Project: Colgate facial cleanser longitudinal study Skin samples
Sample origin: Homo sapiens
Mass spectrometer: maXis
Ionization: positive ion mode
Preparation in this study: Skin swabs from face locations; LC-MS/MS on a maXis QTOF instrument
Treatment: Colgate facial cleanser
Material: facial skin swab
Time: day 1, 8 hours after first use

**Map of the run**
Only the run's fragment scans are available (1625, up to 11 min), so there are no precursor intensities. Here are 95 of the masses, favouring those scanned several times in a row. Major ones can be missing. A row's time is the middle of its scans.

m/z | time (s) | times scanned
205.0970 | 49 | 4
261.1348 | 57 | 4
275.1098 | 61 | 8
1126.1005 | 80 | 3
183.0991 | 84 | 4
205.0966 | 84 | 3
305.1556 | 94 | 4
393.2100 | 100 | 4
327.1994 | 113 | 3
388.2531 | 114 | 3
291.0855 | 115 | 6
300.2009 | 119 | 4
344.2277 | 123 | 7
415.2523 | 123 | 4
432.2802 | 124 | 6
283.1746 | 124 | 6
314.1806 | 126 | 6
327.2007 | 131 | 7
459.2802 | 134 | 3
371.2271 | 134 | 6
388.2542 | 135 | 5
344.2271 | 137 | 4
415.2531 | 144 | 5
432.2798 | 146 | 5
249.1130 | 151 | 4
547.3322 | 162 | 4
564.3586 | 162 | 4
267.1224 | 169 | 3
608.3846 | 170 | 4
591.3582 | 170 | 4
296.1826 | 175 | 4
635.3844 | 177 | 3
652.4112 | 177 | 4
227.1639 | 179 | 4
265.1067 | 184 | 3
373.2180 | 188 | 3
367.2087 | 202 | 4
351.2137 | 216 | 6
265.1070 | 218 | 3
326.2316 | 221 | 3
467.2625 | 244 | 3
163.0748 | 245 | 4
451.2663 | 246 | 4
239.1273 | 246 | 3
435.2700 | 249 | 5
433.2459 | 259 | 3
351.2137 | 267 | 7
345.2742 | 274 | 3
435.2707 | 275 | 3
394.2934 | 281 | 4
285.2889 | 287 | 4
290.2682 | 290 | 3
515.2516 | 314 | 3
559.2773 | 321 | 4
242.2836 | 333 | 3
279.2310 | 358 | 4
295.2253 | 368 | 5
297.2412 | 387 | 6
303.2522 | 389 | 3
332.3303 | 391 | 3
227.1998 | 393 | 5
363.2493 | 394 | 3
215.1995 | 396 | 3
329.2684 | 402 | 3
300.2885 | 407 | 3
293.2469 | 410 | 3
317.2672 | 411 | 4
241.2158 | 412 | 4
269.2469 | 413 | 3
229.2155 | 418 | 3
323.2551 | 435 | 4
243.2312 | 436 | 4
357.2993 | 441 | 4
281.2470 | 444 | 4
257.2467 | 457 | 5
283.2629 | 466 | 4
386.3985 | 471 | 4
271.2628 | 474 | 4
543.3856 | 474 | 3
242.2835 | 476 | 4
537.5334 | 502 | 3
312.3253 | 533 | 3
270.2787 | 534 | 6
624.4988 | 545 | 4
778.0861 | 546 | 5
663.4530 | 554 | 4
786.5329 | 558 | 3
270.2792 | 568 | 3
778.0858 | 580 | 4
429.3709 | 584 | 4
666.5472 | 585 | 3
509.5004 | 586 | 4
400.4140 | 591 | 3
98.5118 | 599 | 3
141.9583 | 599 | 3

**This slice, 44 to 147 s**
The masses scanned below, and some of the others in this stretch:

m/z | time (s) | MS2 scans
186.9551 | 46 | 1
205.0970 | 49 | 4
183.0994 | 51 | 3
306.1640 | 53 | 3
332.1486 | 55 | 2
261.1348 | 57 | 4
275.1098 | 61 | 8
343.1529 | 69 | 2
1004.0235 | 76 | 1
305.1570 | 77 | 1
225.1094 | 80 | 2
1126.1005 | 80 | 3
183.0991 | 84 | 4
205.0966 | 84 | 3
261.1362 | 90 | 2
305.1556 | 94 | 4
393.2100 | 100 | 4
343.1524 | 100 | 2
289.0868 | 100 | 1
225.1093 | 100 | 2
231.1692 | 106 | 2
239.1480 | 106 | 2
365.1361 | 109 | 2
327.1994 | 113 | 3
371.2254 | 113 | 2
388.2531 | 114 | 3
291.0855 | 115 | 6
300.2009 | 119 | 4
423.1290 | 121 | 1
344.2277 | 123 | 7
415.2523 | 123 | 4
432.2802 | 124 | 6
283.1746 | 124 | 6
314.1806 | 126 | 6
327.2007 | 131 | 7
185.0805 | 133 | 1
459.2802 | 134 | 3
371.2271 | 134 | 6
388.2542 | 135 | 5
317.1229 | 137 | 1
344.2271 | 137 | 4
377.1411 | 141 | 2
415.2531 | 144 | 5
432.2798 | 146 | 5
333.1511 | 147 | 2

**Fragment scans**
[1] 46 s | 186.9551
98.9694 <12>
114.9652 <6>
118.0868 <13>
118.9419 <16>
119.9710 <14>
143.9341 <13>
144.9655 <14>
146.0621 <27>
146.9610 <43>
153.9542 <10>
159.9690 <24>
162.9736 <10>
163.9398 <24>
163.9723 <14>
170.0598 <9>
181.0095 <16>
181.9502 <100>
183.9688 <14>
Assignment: Reads as inorganic or metal-containing ion. This scan alone may not settle the call.

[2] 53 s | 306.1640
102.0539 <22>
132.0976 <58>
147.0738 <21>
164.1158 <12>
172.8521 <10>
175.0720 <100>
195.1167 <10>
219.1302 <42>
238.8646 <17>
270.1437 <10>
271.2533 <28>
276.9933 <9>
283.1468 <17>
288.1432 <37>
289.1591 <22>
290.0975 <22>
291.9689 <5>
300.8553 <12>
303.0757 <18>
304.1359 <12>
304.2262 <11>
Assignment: Tentative composition C12H24N3O6+. This scan alone may not settle the call.

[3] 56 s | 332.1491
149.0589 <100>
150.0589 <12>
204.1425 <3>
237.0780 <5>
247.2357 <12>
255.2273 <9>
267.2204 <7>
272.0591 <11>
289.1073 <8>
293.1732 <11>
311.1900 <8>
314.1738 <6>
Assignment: The ion is C18H22NO5+.
Peak assignments: 289.1073 C16H17O5+ (loss of C2H5N); 149.0589 C9H9O2+

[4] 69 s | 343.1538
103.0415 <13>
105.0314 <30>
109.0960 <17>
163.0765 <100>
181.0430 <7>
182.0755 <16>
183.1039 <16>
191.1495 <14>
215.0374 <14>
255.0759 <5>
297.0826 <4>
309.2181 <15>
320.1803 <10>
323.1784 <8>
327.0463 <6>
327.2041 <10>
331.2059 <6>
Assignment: [M+H]+ of C20H22O5, probably Di(propylene glycol) dibenzoate, CC(COCC(C)OC(=O)c1ccccc1)OC(=O)c1ccccc1. Some main peaks are unassigned, so the spectrum may be mixed.

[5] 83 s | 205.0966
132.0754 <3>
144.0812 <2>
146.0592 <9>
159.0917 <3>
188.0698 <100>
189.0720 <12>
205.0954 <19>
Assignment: The ion is C11H13N2O2+.
Peak assignments: 205.0954 precursor; 188.0698 C11H10NO2+ (loss of NH3); 146.0592 C9H8NO+ (loss of C2H5NO)

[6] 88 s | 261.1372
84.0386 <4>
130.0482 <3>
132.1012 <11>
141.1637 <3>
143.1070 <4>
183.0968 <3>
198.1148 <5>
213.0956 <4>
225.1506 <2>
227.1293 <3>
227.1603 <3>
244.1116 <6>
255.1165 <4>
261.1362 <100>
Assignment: Losses from the precursor: NH3 to 244.1116. Fragments with one fitting formula: 141.1637 C10H21+. No formula scored well. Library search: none.

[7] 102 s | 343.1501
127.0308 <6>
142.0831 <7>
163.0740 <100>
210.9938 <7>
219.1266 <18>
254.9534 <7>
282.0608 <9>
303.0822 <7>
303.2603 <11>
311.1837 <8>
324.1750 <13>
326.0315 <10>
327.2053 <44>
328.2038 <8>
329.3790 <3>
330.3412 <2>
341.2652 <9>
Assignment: Tentatively Di(propylene glycol) dibenzoate, CC(COCC(C)OC(=O)c1ccccc1)OC(=O)c1ccccc1 (C20H22O5, [M+H]+). This scan alone may not settle the call.
Peak assignments: 163.0740 C10H11O2+
Possible structures for C20H22O5 [M+H]+ (probability): 52% Di(propylene glycol) dibenzoate, CC(COCC(C)OC(=O)c1ccccc1)OC(=O)c1ccccc1; 7% 2-(2-benzoyloxypropoxy)propyl benzoate, CC(COC(=O)c1ccccc1)OCC(C)OC(=O)c1ccccc1; 5% 3-(3-benzoyloxypropoxy)propyl benzoate, O=C(OCCCOCCCOC(=O)c1ccccc1)c1ccccc1; 36% other

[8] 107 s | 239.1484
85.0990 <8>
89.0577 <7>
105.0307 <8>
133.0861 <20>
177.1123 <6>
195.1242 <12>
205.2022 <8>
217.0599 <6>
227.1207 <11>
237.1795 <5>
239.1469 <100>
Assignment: The ion is C10H23O6+. This scan alone may not settle the call.

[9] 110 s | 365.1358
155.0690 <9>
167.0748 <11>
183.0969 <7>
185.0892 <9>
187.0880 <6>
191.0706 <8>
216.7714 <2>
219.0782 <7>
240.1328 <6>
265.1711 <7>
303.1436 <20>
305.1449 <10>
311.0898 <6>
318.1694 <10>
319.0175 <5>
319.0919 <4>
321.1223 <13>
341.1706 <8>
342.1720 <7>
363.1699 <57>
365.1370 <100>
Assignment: Tentative composition C20H22NaO5+. This ion alone may not settle the call. Some main peaks are unassigned, so the spectrum may be mixed.

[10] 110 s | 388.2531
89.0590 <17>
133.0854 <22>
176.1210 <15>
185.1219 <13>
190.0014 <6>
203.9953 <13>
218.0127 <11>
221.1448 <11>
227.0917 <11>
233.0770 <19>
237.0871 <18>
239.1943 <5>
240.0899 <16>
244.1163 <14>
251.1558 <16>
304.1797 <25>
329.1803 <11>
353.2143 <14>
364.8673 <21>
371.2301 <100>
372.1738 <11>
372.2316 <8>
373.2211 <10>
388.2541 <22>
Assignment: The ion is C16H38NO9+. This scan alone may not settle the call.

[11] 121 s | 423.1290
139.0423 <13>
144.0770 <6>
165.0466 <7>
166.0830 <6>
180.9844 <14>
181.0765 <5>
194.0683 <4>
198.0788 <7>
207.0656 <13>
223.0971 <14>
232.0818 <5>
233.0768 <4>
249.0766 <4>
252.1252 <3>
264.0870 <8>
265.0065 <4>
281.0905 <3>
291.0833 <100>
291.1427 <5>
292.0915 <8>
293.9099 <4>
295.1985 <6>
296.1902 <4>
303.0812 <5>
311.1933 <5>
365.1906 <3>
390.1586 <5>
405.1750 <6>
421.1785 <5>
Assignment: Ion C20H23O10+, likely [M+H]+ of C20H22O10; structure open. Some main peaks are unassigned, so the spectrum may be mixed.

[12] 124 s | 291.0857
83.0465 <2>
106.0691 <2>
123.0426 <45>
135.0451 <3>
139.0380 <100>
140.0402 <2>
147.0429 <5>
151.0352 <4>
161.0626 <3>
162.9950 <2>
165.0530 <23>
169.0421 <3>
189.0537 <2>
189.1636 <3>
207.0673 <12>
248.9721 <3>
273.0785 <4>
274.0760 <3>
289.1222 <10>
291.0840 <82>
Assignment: The ion is C15H15O6+. This scan alone may not settle the call.
Peak assignments: 291.0840 precursor; 165.0530 C9H9O3+; 147.0429 C9H7O2+; 139.0380 C7H7O3+; 123.0426 C7H7O2+

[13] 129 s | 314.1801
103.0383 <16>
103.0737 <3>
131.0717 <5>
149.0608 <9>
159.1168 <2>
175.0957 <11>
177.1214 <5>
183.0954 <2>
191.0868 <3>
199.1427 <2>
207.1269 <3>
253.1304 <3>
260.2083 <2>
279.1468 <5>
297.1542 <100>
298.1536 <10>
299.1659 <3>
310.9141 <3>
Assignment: Ion C12H28NO8+, likely [M+NH4]+ of C12H24O8; structure open. This scan alone may not settle the call.
Peak assignments: 297.1542 C12H25O8+ (loss of NH3); 149.0608 C9H9O2+; 103.0383 C4H7O3+

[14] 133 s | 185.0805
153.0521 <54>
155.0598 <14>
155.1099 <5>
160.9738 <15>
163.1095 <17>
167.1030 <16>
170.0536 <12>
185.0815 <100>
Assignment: The ion is C9H13O4+. This scan alone may not settle the call.

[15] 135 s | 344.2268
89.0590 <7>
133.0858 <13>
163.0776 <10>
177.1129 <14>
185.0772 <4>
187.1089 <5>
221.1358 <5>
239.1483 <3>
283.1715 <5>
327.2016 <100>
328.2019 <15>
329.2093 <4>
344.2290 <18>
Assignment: Best structure, with high confidence: heptaethylene glycol, OCCOCCOCCOCCOCCOCCOCCO (C14H30O8, [M+NH4]+).
Peak assignments: 344.2290 precursor; 327.2016 C14H31O8+ (loss of NH3); 177.1129 C8H17O4+; 133.0858 C6H13O3+; 89.0590 C4H9O2+
Possible structures for C14H30O8 [M+NH4]+ (probability): 95% heptaethylene glycol, OCCOCCOCCOCCOCCOCCOCCO; 5% other

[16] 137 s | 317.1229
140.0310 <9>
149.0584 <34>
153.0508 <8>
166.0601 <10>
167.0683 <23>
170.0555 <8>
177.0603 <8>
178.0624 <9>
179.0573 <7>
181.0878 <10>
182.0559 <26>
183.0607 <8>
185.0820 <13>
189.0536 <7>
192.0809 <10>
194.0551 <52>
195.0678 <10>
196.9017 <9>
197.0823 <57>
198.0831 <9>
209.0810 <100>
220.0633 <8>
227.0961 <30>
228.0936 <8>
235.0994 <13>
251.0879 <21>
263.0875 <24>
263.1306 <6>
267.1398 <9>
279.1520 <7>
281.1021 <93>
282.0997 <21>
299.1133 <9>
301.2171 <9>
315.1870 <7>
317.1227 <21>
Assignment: Tentative composition C14H21O8+. This scan alone may not settle the call.

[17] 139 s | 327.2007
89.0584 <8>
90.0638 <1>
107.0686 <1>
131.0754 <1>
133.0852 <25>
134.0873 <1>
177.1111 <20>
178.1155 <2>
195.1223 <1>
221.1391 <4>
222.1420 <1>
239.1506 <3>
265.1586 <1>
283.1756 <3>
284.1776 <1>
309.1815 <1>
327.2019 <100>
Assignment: The ion is C14H31O8+. Class: Organooxygen compounds.
Peak assignments: 327.2019 precursor; 283.1756 C12H27O7+ (loss of C2H4O); 239.1506 C10H23O6+ (loss of C4H8O2); 221.1391 C10H21O5+; 195.1223 C8H19O5+; 177.1111 C8H17O4+; 133.0852 C6H13O3+; 89.0584 C4H9O2+

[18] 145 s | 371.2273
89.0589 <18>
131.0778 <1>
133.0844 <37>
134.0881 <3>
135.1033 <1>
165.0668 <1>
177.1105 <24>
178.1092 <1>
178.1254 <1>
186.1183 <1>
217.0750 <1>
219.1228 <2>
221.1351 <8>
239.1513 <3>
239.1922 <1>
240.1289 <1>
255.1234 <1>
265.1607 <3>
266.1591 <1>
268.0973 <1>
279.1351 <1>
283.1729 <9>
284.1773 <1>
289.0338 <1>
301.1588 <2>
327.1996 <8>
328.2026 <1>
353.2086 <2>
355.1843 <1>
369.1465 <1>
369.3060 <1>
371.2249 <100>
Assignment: The ion is C16H35O9+. This scan alone may not settle the call.
Peak assignments: 371.2249 precursor; 327.1996 C14H31O8+ (loss of C2H4O); 283.1729 C12H27O7+ (loss of C4H8O2); 255.1234 C13H19O5+; 177.1105 C8H17O4+; 89.0589 C4H9O2+

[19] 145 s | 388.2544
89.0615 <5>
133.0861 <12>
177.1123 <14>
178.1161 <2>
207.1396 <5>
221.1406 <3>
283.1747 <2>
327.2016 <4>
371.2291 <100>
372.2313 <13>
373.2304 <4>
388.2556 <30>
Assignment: [M+NH4]+ of C16H34O9, probably Octaethylene glycol, OCCOCCOCCOCCOCCOCCOCCOCCO.
Peak assignments: 388.2556 precursor; 371.2291 C16H35O9+ (loss of NH3); 327.2016 C14H31O8+ (loss of C2H7NO); 177.1123 C8H17O4+; 133.0861 C6H13O3+
Possible structures for C16H34O9 [M+NH4]+ (probability): 89% Octaethylene glycol, OCCOCCOCCOCCOCCOCCOCCOCCO; 11% other

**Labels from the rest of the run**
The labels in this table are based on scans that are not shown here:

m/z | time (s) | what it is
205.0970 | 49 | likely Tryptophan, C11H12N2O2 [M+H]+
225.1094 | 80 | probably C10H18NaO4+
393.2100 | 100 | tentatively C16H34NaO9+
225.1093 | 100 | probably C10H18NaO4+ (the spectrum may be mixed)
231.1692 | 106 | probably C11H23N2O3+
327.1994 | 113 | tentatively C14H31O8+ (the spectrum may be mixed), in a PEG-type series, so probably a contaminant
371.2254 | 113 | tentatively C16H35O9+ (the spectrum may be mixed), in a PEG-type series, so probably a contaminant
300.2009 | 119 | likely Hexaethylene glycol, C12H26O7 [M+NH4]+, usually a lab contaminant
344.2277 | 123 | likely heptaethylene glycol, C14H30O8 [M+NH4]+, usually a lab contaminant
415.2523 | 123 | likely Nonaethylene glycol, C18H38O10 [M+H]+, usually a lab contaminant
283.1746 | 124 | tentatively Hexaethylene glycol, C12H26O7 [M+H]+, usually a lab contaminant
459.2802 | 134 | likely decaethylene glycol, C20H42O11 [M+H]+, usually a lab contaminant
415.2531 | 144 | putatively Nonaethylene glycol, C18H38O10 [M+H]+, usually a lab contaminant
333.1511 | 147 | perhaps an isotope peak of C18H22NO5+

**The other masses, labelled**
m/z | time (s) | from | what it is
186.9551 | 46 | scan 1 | probably an inorganic or metal-containing ion
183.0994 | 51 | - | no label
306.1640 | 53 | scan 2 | tentatively C12H24N3O6+
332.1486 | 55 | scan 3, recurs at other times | C18H22NO5+ (perhaps background, or a peak's tail)
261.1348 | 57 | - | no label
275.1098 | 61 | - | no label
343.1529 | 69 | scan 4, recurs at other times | likely Di(propylene glycol) dibenzoate, C20H22O5 [M+H]+ (the spectrum may be mixed), usually a lab contaminant (perhaps background, or a peak's tail)
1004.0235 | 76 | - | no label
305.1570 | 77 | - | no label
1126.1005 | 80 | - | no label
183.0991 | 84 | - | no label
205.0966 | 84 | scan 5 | C11H13N2O2+
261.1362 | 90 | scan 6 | no label
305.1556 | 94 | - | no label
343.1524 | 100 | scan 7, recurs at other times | tentatively Di(propylene glycol) dibenzoate, C20H22O5 [M+H]+, usually a lab contaminant (perhaps background, or a peak's tail)
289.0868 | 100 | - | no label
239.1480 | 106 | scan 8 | probably C10H23O6+, in a PEG-type series, so probably a contaminant
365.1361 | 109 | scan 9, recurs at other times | tentatively C20H22NaO5+ (the spectrum may be mixed) (perhaps background, or a peak's tail)
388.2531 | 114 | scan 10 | probably C16H38NO9+
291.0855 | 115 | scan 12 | probably C15H15O6+
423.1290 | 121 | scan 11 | probably C20H22O10 [M+H]+ (the spectrum may be mixed)
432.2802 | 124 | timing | probably [M+NH4]+ of the molecule that gives 415.2523 (likely Nonaethylene glycol), usually a lab contaminant
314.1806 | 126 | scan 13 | probably C12H24O8 [M+NH4]+
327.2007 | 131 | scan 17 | C14H31O8+, in a PEG-type series, so probably a contaminant
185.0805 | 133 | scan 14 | probably C9H13O4+
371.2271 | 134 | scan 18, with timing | probably [M+H]+ of the molecule that gives 388.2542 (likely Octaethylene glycol), usually a lab contaminant
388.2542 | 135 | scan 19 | likely Octaethylene glycol, C16H34O9 [M+NH4]+, usually a lab contaminant
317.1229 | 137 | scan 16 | tentatively C14H21O8+
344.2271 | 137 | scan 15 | heptaethylene glycol, C14H30O8 [M+NH4]+, usually a lab contaminant
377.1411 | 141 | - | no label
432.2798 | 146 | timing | probably [M+NH4]+ of the molecule that gives 415.2531 (putatively Nonaethylene glycol), usually a lab contaminant

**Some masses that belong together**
- At 123 s, 2 masses probably come from one molecule, likely Nonaethylene glycol (C18H38O10), usually a lab contaminant: 415.2523 [M+H]+ and 432.2802 [M+NH4]+.
- At 135 s, 2 masses probably come from one molecule, likely Octaethylene glycol (C16H34O9), usually a lab contaminant: 388.2542 [M+NH4]+ and 371.2271 [M+H]+.
- At 144 s, 2 masses probably come from one molecule, putatively Nonaethylene glycol (C18H38O10), usually a lab contaminant: 415.2531 [M+H]+ and 432.2798 [M+NH4]+.